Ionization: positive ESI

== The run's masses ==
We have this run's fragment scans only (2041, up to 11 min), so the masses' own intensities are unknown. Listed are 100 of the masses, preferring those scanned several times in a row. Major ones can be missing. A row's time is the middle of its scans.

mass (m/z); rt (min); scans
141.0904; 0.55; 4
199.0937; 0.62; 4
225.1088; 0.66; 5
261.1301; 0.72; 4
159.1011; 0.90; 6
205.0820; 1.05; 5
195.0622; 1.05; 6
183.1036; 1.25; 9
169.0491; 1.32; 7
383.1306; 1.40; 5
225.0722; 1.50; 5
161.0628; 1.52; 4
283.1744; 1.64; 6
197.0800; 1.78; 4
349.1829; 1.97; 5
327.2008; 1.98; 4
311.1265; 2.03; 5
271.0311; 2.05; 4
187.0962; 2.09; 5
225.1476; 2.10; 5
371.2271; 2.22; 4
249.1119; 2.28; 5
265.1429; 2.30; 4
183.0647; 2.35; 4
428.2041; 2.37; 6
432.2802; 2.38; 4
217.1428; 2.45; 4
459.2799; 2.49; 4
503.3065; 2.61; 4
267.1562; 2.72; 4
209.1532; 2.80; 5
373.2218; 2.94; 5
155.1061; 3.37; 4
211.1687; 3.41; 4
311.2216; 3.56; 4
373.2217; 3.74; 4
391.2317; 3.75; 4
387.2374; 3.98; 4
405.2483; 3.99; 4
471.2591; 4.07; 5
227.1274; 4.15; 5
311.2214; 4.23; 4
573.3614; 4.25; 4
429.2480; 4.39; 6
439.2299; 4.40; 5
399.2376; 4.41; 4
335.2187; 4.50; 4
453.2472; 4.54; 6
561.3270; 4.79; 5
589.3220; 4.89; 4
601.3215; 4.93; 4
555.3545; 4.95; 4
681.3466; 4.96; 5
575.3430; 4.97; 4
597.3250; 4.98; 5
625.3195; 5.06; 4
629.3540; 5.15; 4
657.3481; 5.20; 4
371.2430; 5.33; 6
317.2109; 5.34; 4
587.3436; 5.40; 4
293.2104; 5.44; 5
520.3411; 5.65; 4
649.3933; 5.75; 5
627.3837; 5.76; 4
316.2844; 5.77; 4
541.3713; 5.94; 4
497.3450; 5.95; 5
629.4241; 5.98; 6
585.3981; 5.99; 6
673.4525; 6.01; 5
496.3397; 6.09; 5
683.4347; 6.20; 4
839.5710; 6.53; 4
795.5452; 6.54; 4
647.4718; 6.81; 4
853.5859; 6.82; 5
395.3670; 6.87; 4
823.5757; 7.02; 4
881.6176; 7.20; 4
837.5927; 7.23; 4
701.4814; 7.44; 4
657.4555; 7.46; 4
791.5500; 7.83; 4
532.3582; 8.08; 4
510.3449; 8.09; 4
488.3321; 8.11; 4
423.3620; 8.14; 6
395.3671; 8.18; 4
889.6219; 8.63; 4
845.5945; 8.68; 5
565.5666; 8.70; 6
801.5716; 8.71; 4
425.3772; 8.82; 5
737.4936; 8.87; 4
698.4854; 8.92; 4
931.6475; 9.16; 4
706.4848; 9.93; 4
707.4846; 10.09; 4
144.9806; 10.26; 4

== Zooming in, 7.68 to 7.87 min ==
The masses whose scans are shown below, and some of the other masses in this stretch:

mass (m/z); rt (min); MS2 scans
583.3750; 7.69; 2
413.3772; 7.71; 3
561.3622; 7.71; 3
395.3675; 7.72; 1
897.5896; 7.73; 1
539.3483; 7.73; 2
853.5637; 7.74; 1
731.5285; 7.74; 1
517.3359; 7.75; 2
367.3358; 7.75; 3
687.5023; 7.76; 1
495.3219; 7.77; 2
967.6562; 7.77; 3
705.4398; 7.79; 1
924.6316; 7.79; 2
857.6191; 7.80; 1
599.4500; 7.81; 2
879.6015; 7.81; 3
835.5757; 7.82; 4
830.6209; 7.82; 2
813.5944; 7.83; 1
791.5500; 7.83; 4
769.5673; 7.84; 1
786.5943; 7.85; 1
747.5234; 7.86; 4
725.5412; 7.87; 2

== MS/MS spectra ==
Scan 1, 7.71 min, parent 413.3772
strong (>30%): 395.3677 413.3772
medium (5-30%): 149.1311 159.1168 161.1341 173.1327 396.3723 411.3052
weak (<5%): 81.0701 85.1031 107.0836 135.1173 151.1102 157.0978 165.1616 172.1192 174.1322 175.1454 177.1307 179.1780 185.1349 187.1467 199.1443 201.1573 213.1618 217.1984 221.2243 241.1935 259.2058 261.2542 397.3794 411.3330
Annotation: Ion C29H49O+, likely [M+H]+ of C29H48O; structure open.

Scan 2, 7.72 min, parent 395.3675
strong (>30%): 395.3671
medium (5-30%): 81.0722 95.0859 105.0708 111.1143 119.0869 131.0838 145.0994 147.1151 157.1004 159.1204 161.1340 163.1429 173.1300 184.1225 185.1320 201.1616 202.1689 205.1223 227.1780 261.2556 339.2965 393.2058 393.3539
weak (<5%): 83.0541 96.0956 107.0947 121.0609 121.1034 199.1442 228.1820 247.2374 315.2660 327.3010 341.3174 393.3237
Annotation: Ion formula probably C29H47+.

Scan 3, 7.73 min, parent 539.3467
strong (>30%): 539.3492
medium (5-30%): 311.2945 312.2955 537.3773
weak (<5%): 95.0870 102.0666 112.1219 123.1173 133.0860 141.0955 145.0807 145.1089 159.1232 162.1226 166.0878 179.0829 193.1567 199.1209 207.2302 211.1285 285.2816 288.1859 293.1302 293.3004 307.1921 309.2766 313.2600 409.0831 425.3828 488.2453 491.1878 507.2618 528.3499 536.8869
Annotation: Small ions: 162.1226 C6H16N3O2+, 159.1232 C6H15N4O+, 133.0860 C6H13O3+.

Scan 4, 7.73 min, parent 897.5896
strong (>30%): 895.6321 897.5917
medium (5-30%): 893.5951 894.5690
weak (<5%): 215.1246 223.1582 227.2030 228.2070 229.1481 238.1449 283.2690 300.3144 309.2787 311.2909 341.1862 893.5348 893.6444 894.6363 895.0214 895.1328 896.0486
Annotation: Ion formula probably C44H90KO15+. Another ion of the same compound would help confirm this.

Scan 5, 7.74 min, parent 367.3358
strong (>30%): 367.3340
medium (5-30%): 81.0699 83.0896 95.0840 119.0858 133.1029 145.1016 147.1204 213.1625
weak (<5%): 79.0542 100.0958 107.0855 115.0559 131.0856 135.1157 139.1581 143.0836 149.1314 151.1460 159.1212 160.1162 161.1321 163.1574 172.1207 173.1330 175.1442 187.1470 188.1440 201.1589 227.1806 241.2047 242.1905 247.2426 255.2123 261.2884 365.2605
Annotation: The ion is C27H43+.

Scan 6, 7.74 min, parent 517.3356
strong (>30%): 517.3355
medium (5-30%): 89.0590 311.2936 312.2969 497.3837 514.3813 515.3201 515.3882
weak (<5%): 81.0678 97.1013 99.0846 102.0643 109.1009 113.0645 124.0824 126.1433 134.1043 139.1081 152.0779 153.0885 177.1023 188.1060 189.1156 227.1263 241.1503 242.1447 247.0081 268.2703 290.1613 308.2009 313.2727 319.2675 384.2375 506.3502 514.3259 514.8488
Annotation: Ion formula probably C27H49O9+. A better scan would help confirm this.

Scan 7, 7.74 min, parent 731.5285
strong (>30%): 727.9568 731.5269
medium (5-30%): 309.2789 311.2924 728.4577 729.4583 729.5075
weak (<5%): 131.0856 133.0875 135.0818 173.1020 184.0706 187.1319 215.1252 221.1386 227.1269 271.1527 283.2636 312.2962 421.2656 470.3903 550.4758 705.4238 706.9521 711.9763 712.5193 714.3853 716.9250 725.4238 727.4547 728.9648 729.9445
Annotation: Small ions: 173.1020 C6H13N4O2+, 131.0856 C10H11+.

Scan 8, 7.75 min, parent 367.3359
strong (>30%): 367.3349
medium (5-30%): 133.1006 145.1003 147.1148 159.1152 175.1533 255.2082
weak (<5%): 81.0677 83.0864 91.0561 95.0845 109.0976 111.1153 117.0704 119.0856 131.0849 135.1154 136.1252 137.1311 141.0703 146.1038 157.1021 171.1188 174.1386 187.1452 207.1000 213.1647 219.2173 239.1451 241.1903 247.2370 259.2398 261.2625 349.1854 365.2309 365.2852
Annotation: The ion is C27H43+.

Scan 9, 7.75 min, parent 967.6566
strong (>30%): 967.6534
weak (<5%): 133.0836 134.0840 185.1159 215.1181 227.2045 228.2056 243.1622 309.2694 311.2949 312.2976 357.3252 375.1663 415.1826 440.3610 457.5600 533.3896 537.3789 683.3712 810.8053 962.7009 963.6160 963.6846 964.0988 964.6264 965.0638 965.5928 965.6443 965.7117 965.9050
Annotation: Ion formula probably C48H96NaO17+. Another ion of the same compound would help confirm this.

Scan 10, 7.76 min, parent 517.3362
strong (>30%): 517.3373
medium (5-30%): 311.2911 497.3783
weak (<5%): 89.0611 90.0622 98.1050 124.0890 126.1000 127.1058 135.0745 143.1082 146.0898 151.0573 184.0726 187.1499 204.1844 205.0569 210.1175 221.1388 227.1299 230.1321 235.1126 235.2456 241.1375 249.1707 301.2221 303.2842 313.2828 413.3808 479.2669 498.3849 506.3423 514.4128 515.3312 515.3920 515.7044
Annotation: Ion formula probably C27H49O9+. A better scan would help confirm this.

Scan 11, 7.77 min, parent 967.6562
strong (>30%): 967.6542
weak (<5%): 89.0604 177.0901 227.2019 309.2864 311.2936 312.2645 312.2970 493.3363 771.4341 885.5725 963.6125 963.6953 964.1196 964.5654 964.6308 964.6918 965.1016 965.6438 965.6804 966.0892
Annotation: Ion formula probably C48H96NaO17+. Another ion of the same compound would help confirm this.

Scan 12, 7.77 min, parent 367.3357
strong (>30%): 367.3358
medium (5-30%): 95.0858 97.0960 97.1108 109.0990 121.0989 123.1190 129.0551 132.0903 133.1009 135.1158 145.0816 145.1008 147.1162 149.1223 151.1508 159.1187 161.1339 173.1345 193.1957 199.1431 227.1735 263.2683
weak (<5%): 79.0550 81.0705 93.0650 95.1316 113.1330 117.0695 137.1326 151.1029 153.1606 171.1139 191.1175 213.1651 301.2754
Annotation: The ion is C27H43+.

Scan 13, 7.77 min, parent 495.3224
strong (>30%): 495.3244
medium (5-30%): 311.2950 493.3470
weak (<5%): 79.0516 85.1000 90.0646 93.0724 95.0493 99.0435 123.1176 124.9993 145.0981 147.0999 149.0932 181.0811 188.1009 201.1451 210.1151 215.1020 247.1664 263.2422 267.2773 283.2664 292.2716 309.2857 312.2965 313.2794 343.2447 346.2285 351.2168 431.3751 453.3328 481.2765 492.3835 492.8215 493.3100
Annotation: Small ions: 99.0435 C5H7O2+, 95.0493 C6H7O+.

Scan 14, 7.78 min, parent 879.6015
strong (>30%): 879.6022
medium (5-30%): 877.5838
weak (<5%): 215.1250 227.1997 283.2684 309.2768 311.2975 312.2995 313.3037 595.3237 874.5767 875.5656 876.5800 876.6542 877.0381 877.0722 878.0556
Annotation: Ion formula probably C44H88NaO15+. Another ion of the same compound would help confirm this.

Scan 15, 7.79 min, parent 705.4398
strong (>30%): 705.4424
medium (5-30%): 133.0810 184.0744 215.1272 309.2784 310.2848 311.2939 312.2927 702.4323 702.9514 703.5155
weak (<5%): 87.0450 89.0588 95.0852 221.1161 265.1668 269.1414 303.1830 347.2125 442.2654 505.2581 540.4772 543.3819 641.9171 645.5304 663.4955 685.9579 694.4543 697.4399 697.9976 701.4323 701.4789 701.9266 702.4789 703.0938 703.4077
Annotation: Small ions: 95.0852 C7H11+, 89.0588 C4H9O2+. Commonly read as 89.0588 (polyethylene glycol unit), though other structures fit.

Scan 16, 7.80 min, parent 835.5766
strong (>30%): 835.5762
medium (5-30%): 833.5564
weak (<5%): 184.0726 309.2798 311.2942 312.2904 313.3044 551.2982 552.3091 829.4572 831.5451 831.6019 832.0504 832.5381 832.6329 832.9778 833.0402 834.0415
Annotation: Ion formula probably C42H84NaO14+. Another ion of the same compound would help confirm this.

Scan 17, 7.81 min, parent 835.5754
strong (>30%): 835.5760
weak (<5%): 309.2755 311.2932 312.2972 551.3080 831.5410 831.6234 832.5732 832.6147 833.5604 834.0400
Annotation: Ion formula probably C42H84NaO14+. Another ion of the same compound would help confirm this.

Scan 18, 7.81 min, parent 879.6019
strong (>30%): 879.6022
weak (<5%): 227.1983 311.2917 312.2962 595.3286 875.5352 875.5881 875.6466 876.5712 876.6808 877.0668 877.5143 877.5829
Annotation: Ion formula probably C44H88NaO15+. Another ion of the same compound would help confirm this.

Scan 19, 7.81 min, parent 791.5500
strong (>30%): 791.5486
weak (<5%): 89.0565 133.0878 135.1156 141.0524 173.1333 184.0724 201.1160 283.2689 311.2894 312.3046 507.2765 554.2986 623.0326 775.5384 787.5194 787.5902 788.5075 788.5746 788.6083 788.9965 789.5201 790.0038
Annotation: Ion formula probably C41H80N2O10P+. A better scan would help confirm this.

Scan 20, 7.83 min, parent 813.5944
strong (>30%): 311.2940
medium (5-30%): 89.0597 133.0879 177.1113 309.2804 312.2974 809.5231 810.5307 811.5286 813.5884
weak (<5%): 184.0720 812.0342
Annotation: Tentatively CCCCCCCCCCCCCCCCCC(=O)OCCOCCOCCOCCOCCOCCOCCOCCOCCOCCOCCOCCO or a related isomer (C42H84O14, [M+H]+). A better scan would help confirm this.
Peaks:
  m/z 813.5884 C42H85O14+ precursor
  m/z 311.2940 C20H39O2+
  m/z 177.1113 C8H17O4+
  m/z 89.0597 C4H9O2+

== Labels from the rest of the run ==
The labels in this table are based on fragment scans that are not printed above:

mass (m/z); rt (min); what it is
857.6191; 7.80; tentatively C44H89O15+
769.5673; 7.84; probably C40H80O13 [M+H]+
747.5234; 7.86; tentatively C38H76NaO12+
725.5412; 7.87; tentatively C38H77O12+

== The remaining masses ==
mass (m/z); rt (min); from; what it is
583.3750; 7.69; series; probably a PEG-type polymer or detergent, one of a series 44.026 Da apart in neutral mass
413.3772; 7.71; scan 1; probably C29H48O [M+H]+
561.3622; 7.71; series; probably a PEG-type polymer or detergent, one of a series 44.026 Da apart in neutral mass
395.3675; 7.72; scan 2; tentatively C29H47+
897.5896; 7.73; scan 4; tentatively C44H90KO15+
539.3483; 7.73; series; probably a PEG-type polymer or detergent, one of a series 44.026 Da apart in neutral mass
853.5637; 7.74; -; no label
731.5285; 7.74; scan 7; no label
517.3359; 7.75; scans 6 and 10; tentatively C27H49O9+, in a PEG-type series, so probably a contaminant
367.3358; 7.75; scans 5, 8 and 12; probably C27H43+
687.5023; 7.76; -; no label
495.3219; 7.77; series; probably a PEG-type polymer or detergent, one of a series 44.026 Da apart in neutral mass
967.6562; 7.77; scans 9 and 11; tentatively C48H96NaO17+
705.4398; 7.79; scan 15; no label
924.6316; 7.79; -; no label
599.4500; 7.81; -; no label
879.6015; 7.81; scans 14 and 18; tentatively C44H88NaO15+
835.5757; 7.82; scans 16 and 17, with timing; probably [M+Na]+ of the molecule that gives 813.5944 (C42H84O14), usually a lab contaminant
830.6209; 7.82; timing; probably [M+NH4]+ of the molecule that gives 813.5944 (C42H84O14), usually a lab contaminant
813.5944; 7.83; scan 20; tentatively CCCCCCCCCCCCCCCCCC(=O)OCCOCCOCCOCCOCCOCCOCCOCCOCCOCCOCCOCCO or an isomer, C42H84O14 [M+H]+, usually a lab contaminant
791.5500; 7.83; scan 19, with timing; tentatively C41H80N2O10P+, though it may just be [M+Na]+ of the molecule that gives 769.5673 (C40H80O13)
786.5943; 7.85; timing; probably [M+NH4]+ of the molecule that gives 769.5673 (C40H80O13)

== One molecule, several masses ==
- At 7.83 min, 3 masses probably come from one molecule, tentatively CCCCCCCCCCCCCCCCCC(=O)OCCOCCOCCOCCOCCOCCOCCOCCOCCOCCOCCOCCO or an isomer (C42H84O14), usually a lab contaminant: 813.5944 [M+H]+, 835.5757 [M+Na]+ and 830.6209 [M+NH4]+.
- At 7.84 min, 2 masses probably come from one molecule, C40H80O13: 769.5673 [M+H]+ and 786.5943 [M+NH4]+.